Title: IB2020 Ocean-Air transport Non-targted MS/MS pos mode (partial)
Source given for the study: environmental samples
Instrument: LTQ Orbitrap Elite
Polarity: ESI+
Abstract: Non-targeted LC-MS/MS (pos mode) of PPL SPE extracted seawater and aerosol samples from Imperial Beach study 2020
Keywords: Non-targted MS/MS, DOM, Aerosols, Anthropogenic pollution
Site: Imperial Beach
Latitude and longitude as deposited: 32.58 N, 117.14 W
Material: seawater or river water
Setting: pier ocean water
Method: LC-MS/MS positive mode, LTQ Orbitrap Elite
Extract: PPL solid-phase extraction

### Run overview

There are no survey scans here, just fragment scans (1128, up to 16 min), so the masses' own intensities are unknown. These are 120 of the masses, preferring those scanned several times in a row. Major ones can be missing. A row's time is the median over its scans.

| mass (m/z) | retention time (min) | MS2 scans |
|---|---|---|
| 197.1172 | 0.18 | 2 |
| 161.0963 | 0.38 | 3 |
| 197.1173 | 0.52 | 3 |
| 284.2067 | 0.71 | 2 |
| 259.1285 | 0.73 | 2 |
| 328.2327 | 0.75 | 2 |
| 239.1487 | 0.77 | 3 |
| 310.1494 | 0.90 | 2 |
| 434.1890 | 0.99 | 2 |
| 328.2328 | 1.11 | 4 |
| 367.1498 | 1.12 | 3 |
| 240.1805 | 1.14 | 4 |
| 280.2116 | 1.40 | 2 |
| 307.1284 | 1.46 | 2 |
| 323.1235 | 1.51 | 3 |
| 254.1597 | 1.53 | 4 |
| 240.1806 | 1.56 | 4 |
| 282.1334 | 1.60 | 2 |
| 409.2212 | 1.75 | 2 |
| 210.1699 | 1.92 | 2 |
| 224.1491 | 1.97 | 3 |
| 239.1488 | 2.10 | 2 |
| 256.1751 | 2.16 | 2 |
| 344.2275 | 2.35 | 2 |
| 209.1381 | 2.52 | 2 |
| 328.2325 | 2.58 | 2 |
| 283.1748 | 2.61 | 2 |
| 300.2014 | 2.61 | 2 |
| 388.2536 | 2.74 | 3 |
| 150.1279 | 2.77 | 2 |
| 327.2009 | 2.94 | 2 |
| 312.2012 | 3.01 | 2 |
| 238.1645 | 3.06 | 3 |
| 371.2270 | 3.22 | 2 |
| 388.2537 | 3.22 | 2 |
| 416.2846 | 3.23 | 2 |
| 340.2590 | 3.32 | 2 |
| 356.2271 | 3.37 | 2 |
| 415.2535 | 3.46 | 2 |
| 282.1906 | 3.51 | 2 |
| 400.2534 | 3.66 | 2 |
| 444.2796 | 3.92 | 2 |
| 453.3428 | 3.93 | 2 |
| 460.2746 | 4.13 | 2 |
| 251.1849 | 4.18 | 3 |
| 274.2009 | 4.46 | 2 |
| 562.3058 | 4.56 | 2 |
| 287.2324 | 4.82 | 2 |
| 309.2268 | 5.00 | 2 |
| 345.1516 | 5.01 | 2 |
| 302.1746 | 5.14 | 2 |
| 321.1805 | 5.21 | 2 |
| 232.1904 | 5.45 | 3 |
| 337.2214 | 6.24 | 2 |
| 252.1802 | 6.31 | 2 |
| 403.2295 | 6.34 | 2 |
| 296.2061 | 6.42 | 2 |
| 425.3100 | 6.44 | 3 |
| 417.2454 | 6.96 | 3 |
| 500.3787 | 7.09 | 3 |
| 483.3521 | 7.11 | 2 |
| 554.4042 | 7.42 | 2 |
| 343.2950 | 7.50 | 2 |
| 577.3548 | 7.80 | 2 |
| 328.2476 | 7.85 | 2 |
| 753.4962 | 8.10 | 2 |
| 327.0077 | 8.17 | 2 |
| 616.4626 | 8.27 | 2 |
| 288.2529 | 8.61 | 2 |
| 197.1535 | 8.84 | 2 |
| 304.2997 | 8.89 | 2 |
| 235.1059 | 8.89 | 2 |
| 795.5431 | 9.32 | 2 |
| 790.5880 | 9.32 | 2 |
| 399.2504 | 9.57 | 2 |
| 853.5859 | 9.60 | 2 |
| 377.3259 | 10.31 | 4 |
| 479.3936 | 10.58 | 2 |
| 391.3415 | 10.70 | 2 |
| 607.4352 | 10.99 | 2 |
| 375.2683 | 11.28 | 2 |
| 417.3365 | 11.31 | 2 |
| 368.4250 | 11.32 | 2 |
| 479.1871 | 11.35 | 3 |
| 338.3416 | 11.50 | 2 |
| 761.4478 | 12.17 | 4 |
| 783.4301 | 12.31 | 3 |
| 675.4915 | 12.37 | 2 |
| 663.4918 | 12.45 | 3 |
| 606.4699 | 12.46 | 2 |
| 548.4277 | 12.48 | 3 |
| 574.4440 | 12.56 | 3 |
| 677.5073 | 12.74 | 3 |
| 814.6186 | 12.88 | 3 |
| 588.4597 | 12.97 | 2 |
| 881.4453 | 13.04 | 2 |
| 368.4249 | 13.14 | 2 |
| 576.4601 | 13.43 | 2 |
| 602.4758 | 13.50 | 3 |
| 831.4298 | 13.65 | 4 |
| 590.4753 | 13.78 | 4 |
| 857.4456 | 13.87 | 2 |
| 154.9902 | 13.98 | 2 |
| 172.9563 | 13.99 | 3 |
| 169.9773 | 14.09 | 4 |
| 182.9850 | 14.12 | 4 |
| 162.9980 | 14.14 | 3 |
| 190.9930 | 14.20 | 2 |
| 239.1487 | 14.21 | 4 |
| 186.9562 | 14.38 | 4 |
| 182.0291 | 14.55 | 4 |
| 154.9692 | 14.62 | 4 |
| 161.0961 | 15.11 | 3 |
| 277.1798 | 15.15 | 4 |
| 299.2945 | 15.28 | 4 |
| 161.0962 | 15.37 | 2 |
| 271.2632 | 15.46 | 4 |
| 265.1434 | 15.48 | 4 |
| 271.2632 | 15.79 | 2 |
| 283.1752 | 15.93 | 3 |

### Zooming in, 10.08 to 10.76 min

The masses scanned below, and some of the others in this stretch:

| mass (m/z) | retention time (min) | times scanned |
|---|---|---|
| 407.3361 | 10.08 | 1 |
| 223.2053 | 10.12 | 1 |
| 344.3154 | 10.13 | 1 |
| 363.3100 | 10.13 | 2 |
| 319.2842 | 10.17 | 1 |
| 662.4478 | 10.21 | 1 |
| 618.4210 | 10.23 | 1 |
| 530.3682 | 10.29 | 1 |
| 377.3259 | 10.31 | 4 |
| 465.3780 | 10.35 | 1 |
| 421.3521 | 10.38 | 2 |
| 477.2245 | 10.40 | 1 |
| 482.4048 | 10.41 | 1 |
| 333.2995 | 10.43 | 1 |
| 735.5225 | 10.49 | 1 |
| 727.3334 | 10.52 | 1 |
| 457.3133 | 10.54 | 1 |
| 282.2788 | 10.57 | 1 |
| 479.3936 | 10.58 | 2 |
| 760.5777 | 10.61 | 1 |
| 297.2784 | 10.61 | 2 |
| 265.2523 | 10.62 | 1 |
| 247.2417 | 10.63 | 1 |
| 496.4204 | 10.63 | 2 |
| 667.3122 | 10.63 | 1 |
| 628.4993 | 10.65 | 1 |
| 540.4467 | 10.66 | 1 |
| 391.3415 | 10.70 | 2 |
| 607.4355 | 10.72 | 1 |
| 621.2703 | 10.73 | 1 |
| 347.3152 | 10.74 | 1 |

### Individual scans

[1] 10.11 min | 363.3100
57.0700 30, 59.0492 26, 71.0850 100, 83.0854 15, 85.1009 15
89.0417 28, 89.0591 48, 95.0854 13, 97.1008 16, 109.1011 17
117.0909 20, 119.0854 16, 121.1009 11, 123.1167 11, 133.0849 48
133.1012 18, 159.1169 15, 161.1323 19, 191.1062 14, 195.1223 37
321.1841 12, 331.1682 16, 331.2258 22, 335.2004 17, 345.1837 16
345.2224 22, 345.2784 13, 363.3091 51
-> C20H43O5+; most likely C20H42O5 as [M+H]+. No structure assigned. Confidence 0.95. Class: Organooxygen compounds.
Annotated peaks: 57.0700 = C4H9+; 59.0492 = C3H7O+; 71.0850 = C5H11+; 83.0854 = C6H11+; 85.1009 = C6H13+; 95.0854 = C7H11+; 97.1008 = C7H13+; 109.1011 = C8H13+; 117.0909 = C6H13O2+; 119.0854 = C9H11+; 121.1009 = C9H13+; 123.1167 = C9H15+; 133.1012 = C10H13+; 159.1169 = C12H15+; 161.1323 = C12H17+; 195.1223 = C8H19O5+; 363.3091 = C20H43O5+ (precursor)

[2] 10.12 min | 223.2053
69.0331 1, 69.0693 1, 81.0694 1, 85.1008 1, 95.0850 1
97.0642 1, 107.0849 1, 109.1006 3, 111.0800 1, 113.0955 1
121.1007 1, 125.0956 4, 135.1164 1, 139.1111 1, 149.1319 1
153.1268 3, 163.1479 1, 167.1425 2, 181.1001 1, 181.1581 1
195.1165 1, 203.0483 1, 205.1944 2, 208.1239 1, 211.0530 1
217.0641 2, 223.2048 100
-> C15H27O+; most likely C15H26O as [M+H]+. No structure assigned. Confidence 0.98.
Annotated peaks: 69.0331 = C4H5O+; 69.0693 = C5H9+; 81.0694 = C6H9+; 85.1008 = C6H13+; 95.0850 = C7H11+; 97.0642 = C6H9O+; 107.0849 = C8H11+; 109.1006 = C8H13+; 111.0800 = C7H11O+; 113.0955 = C7H13O+; 121.1007 = C9H13+; 125.0956 = C8H13O+; 135.1164 = C10H15+; 139.1111 = C9H15O+; 149.1319 = C11H17+; 153.1268 = C10H17O+; 163.1479 = C12H19+; 167.1425 = C11H19O+; 181.1581 = C12H21O+; 205.1944 = C15H25+; 223.2048 = C15H27O+ (precursor)

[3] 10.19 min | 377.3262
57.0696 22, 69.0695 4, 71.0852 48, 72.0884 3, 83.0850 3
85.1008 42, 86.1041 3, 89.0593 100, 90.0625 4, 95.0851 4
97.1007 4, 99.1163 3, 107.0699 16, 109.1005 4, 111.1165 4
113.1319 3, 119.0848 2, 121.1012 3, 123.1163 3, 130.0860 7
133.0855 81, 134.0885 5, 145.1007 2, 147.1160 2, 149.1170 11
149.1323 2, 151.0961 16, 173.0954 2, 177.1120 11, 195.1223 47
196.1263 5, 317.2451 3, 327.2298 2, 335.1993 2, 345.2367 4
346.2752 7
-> Tentatively 2-[2-[2-(2-tridecoxyethoxy)ethoxy]ethoxy]ethanol, CCCCCCCCCCCCCOCCOCCOCCOCCO or a related isomer (C21H44O5, [M+H]+). Confidence 0.57. Class: Organooxygen compounds.
Annotated peaks: 57.0696 = C4H9+; 69.0695 = C5H9+; 71.0852 = C5H11+; 85.1008 = C6H13+; 107.0699 = C4H11O3+; 111.1165 = C8H15+; 149.1170 = C7H17O3+; 151.0961 = C6H15O4+; 195.1223 = C8H19O5+

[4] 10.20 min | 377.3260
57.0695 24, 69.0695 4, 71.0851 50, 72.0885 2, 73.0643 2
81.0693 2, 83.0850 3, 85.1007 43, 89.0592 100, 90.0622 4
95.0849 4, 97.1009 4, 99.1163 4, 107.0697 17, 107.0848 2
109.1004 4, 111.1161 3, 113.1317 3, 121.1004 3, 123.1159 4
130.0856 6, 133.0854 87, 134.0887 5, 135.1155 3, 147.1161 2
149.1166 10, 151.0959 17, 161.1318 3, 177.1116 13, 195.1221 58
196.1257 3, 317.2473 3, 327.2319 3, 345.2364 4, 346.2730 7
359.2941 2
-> Tentatively 2-[2-[2-(2-tridecoxyethoxy)ethoxy]ethoxy]ethanol, CCCCCCCCCCCCCOCCOCCOCCOCCO or a related isomer (C21H44O5, [M+H]+). Confidence 0.57.
Annotated peaks: 57.0695 = C4H9+; 69.0695 = C5H9+; 71.0851 = C5H11+; 85.1007 = C6H13+; 97.1009 = C7H13+; 107.0697 = C4H11O3+; 149.1166 = C7H17O3+; 151.0959 = C6H15O4+; 195.1221 = C8H19O5+

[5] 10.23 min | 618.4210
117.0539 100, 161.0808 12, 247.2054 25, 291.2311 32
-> C32H60NO10+; most likely C32H56O10 as [M+NH4]+. No structure assigned. Confidence 0.97.
Possible structures for C32H56O10 [M+NH4]+ (probability): CCCCCCCCCc1ccc(OCCOCCOCCOCCOCCOCCOCCOCC(=O)OC)cc1 0.48; CCCCCCCCCc1ccc(OCCOCCOCCOCCOCCOCCOCCOCCC(=O)O)cc1 0.24; other 0.28
Annotated peaks: 117.0539 = C5H9O3+; 161.0808 = C7H13O4+; 247.2054 = C17H27O+; 291.2311 = C19H31O2+

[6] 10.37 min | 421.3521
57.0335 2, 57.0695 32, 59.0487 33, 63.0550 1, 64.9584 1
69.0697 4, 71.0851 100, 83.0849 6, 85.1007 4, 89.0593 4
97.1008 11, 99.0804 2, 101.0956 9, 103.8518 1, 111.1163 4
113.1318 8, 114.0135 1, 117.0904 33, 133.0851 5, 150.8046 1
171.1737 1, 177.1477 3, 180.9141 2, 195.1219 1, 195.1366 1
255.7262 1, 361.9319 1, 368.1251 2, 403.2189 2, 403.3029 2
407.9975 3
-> C23H49O6+; most likely C23H48O6 as [M+H]+. No structure assigned. Confidence 0.98.
Possible structures for C23H48O6 [M+H]+ (probability): CCCCCCCCOCC(C)OCC(C)OCC(C)OCC(C)OCC(C)O (in silico) 0.08; CCCCCCCCOC(C)COC(C)COC(C)COC(C)COC(C)CO 0.06; CCCCC(CC)COCC(C)OCC(C)OCC(C)OCC(C)OCC(C)O (in silico) 0.06; CCCCC(CC)COC(C)COC(C)COC(C)COC(C)COC(C)CO 0.03; other 0.77
Annotated peaks: 57.0695 = C4H9+; 59.0487 = C3H7O+; 69.0697 = C5H9+; 71.0851 = C5H11+; 83.0849 = C6H11+; 97.1008 = C7H13+; 101.0956 = C6H13O+; 111.1163 = C8H15+; 113.1318 = C8H17+; 117.0904 = C6H13O2+

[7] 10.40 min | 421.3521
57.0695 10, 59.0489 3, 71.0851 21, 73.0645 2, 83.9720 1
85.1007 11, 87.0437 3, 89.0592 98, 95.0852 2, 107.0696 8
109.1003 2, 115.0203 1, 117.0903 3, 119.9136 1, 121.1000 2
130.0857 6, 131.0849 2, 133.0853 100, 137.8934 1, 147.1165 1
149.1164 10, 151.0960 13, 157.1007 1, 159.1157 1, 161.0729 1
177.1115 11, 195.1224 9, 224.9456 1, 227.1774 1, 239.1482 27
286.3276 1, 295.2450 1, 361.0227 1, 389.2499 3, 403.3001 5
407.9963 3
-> C23H49O6+; most likely C23H48O6 as [M+H]+. No structure assigned. Confidence 0.97.
Annotated peaks: 57.0695 = C4H9+; 71.0851 = C5H11+; 85.1007 = C6H13+; 107.0696 = C4H11O3+; 149.1164 = C7H17O3+; 151.0960 = C6H15O4+; 195.1224 = C8H19O5+; 239.1482 = C10H23O6+

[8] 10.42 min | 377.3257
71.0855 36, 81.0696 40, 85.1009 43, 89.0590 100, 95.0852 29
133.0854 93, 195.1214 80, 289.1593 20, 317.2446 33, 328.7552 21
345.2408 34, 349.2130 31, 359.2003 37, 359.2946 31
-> C21H45O5+; most likely C21H44O5 as [M+H]+. No structure assigned. Confidence 0.85.
Possible structures for C21H44O5 [M+H]+ (probability): 2-[2-[2-(2-tridecoxyethoxy)ethoxy]ethoxy]ethanol, CCCCCCCCCCCCCOCCOCCOCCOCCO 0.34; other 0.66
Annotated peaks: 71.0855 = C5H11+; 81.0696 = C6H9+; 85.1009 = C6H13+; 95.0852 = C7H11+; 195.1214 = C8H19O5+

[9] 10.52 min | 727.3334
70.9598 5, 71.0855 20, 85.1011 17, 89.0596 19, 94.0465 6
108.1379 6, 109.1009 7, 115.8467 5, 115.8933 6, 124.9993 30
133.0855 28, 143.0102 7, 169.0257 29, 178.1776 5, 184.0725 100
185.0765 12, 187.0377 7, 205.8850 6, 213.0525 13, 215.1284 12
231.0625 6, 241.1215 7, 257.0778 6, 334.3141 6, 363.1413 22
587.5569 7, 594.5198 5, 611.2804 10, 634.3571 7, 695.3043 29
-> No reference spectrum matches. No confident formula. Neutral losses: CH4O to 695.3043. Low-mass fragments fit 133.0855 C6H13O3+, 109.1009 C8H13+, 89.0596 C4H9O2+, 85.1011 C6H13+, 71.0855 C5H11+. Possible markers: 133.0855 (polyethylene glycol unit), 89.0596 (polyethylene glycol unit).

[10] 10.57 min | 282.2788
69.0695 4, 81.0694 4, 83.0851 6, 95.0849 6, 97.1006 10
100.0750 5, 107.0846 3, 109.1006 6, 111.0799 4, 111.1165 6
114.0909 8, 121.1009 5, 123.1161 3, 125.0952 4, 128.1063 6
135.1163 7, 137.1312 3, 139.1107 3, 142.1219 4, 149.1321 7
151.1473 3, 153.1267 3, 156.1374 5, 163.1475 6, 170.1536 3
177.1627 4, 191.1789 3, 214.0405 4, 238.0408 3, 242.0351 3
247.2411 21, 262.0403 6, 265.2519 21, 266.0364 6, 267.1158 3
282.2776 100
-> A weak lead: FA 18:1 amide, C18H35NO, [M+H]+. Confidence 0.51.
Annotated peaks: 69.0695 = C5H9+; 81.0694 = C6H9+; 83.0851 = C6H11+; 95.0849 = C7H11+; 97.1006 = C7H13+; 100.0750 = C5H10NO+; 107.0846 = C8H11+; 109.1006 = C8H13+; 111.0799 = C7H11O+; 111.1165 = C8H15+; 114.0909 = C6H12NO+; 121.1009 = C9H13+; 123.1161 = C9H15+; 125.0952 = C8H13O+; 128.1063 = C7H14NO+; 135.1163 = C10H15+; 137.1312 = C10H17+; 139.1107 = C9H15O+; 142.1219 = C8H16NO+; 149.1321 = C11H17+; 151.1473 = C11H19+; 153.1267 = C10H17O+; 156.1374 = C9H18NO+; 170.1536 = C10H20NO+; 247.2411 = C18H31+; 265.2519 = C18H33O+; 282.2776 = C18H36NO+ (precursor)

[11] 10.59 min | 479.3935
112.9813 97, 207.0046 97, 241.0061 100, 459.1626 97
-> Tentative composition C26H55O7+. This scan alone may not settle the call.

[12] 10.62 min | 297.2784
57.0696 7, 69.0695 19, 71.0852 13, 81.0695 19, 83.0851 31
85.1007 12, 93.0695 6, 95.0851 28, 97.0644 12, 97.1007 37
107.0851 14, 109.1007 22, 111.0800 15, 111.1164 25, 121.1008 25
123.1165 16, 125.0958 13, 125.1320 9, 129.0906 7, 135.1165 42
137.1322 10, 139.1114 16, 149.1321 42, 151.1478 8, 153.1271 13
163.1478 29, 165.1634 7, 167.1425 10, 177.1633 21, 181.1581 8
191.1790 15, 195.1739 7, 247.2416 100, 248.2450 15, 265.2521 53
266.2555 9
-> C19H37O2+; most likely C19H36O2 as [M+H]+. No structure assigned. Confidence 0.96.
Annotated peaks: 57.0696 = C4H9+; 69.0695 = C5H9+; 71.0852 = C5H11+; 81.0695 = C6H9+; 83.0851 = C6H11+; 85.1007 = C6H13+; 93.0695 = C7H9+; 95.0851 = C7H11+; 97.0644 = C6H9O+; 97.1007 = C7H13+; 107.0851 = C8H11+; 109.1007 = C8H13+; 111.0800 = C7H11O+; 111.1164 = C8H15+; 121.1008 = C9H13+; 123.1165 = C9H15+; 125.0958 = C8H13O+; 125.1320 = C9H17+; 129.0906 = C7H13O2+; 135.1165 = C10H15+; 137.1322 = C10H17+; 139.1114 = C9H15O+; 149.1321 = C11H17+; 151.1478 = C11H19+; 153.1271 = C10H17O+; 163.1478 = C12H19+; 165.1634 = C12H21+; 167.1425 = C11H19O+; 181.1581 = C12H21O+; 195.1739 = C13H23O+; 247.2416 = C18H31+; 265.2521 = C18H33O+

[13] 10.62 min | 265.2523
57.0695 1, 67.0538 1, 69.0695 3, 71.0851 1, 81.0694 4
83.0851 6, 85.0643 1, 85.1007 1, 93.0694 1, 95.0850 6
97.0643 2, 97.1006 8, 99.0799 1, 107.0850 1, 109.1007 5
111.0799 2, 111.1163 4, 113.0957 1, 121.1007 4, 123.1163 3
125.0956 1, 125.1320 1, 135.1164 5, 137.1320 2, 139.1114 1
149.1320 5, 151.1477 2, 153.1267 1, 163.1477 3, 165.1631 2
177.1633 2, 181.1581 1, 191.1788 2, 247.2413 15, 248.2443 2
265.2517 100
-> Comes out with scan 10, and together they fit one molecule, C18H35NO, as [M+H]+ there and [M+H-NH3]+ here. That would make the ion C18H33O+.
Annotated peaks: 57.0695 = C4H9+; 67.0538 = C5H7+; 69.0695 = C5H9+; 71.0851 = C5H11+; 81.0694 = C6H9+; 83.0851 = C6H11+; 85.0643 = C5H9O+; 85.1007 = C6H13+; 93.0694 = C7H9+; 95.0850 = C7H11+; 97.0643 = C6H9O+; 97.1006 = C7H13+; 99.0799 = C6H11O+; 107.0850 = C8H11+; 109.1007 = C8H13+; 111.0799 = C7H11O+; 111.1163 = C8H15+; 113.0957 = C7H13O+; 121.1007 = C9H13+; 123.1163 = C9H15+; 125.0956 = C8H13O+; 125.1320 = C9H17+; 135.1164 = C10H15+; 137.1320 = C10H17+; 139.1114 = C9H15O+; 149.1320 = C11H17+; 151.1477 = C11H19+; 153.1267 = C10H17O+; 163.1477 = C12H19+; 165.1631 = C12H21+; 177.1633 = C13H21+; 181.1581 = C12H21O+; 191.1788 = C14H23+; 247.2413 = C18H31+; 265.2517 = C18H33O+ (precursor)

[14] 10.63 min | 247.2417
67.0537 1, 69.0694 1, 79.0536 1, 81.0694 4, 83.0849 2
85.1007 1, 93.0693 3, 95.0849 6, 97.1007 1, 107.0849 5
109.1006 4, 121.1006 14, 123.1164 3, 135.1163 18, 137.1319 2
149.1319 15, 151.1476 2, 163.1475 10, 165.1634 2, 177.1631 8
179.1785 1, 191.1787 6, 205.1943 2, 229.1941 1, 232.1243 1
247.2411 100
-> The ion is C18H31+. Confidence 1.00.
Annotated peaks: 67.0537 = C5H7+; 69.0694 = C5H9+; 81.0694 = C6H9+; 83.0849 = C6H11+; 93.0693 = C7H9+; 95.0849 = C7H11+; 97.1007 = C7H13+; 107.0849 = C8H11+; 109.1006 = C8H13+; 121.1006 = C9H13+; 123.1164 = C9H15+; 135.1163 = C10H15+; 137.1319 = C10H17+; 149.1319 = C11H17+; 151.1476 = C11H19+; 163.1475 = C12H19+; 165.1634 = C12H21+; 177.1631 = C13H21+; 179.1785 = C13H23+; 191.1787 = C14H23+; 205.1943 = C15H25+; 247.2411 = C18H31+ (precursor)

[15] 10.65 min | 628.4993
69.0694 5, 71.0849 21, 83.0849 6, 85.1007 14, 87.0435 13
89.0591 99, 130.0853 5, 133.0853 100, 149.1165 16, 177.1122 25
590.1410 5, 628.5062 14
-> The ion is C32H70NO10+. Confidence 0.99.
Annotated peaks: 69.0694 = C5H9+; 71.0849 = C5H11+; 83.0849 = C6H11+; 85.1007 = C6H13+; 87.0435 = C4H7O2+; 89.0591 = C4H9O2+; 133.0853 = C6H13O3+; 149.1165 = C7H17O3+; 177.1122 = C8H17O4+

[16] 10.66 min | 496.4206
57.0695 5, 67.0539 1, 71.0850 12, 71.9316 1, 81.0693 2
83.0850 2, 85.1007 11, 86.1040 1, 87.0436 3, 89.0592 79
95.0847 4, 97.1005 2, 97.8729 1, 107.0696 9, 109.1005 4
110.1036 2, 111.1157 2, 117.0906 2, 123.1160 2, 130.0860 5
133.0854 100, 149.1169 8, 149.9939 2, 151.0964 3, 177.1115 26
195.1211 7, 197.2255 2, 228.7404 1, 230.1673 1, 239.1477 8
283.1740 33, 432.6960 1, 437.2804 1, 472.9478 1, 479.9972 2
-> C26H58NO7+; most likely C26H54O7 as [M+NH4]+. No structure assigned. Confidence 0.88.
Annotated peaks: 57.0695 = C4H9+; 71.0850 = C5H11+; 85.1007 = C6H13+; 95.0847 = C7H11+; 107.0696 = C4H11O3+; 149.1169 = C7H17O3+; 195.1211 = C8H19O5+; 239.1477 = C10H23O6+; 283.1740 = C12H27O7+

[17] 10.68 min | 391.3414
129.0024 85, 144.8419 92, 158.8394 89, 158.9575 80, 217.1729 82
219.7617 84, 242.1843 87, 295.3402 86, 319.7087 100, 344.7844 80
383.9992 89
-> The ion is C22H47O5+. This scan alone may not settle the call.

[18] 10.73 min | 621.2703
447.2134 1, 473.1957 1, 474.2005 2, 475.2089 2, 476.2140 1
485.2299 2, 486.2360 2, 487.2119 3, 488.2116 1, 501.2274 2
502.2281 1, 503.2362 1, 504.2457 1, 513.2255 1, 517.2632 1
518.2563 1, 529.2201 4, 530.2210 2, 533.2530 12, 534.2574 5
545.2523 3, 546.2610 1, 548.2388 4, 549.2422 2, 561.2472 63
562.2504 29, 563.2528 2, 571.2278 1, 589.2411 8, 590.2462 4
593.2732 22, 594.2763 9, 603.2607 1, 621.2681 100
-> C36H37N4O6+; most likely C36H36N4O6 as [M+H]+. No structure assigned. Confidence 0.78. Class: Tetrapyrroles and derivatives.
Annotated peaks: 529.2201 = C33H29N4O3+; 533.2530 = C33H33N4O3+; 545.2523 = C34H33N4O3+; 561.2472 = C34H33N4O4+; 589.2411 = C35H33N4O5+; 593.2732 = C35H37N4O5+; 621.2681 = C36H37N4O6+ (precursor)

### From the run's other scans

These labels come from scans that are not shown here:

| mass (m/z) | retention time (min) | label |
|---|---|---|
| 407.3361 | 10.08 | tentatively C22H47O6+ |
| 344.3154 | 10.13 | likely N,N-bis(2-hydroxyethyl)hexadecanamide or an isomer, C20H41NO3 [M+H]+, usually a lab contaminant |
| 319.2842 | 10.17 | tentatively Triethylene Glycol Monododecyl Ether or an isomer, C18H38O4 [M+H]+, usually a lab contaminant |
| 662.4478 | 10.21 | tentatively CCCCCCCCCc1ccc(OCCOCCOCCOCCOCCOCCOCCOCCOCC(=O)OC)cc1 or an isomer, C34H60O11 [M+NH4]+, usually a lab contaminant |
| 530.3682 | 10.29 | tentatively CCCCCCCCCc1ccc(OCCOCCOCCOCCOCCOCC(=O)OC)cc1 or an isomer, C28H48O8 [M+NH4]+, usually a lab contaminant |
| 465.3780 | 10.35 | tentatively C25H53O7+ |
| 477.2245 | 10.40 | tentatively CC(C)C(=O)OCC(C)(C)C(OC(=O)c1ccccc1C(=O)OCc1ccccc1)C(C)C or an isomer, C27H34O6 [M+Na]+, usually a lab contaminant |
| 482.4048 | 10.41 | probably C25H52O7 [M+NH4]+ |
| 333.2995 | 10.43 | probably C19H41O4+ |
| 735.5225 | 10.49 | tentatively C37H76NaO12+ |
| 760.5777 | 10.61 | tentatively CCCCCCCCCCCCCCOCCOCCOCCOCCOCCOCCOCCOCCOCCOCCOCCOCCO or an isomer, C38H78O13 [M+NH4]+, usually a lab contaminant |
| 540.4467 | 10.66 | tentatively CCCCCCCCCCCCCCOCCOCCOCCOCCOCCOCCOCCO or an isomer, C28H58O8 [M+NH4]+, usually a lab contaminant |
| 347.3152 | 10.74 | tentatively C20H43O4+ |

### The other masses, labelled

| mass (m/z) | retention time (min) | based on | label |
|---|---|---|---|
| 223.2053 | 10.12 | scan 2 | probably C15H26O [M+H]+ |
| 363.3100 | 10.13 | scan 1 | probably C20H42O5 [M+H]+ |
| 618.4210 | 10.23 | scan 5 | probably C32H56O10 [M+NH4]+ |
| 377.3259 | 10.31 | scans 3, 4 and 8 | tentatively 2-[2-[2-(2-tridecoxyethoxy)ethoxy]ethoxy]ethanol or an isomer, C21H44O5 [M+H]+, usually a lab contaminant |
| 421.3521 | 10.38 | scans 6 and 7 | probably C23H48O6 [M+H]+ |
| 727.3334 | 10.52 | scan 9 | unknown |
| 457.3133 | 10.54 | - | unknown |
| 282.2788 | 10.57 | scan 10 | tentatively FA 18:1 amide, C18H35NO [M+H]+, usually a lab contaminant |
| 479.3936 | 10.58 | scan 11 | tentatively C26H55O7+ |
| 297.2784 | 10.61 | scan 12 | probably C19H36O2 [M+H]+ |
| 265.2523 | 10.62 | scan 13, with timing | probably [M+H-NH3]+ of the molecule that gives 282.2788 (tentatively FA 18:1 amide), usually a lab contaminant |
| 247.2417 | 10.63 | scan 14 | C18H31+ |
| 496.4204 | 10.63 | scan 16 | probably C26H54O7 [M+NH4]+ |
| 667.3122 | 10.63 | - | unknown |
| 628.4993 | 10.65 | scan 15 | C32H70NO10+ |
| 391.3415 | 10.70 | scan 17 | probably C22H47O5+ |
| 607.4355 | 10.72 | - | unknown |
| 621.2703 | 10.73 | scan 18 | probably C36H36N4O6 [M+H]+ |

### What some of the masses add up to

- At 10.57 min, 2 masses probably come from one molecule, tentatively FA 18:1 amide (C18H35NO), usually a lab contaminant: 282.2788 [M+H]+ and 265.2523 [M+H-NH3]+.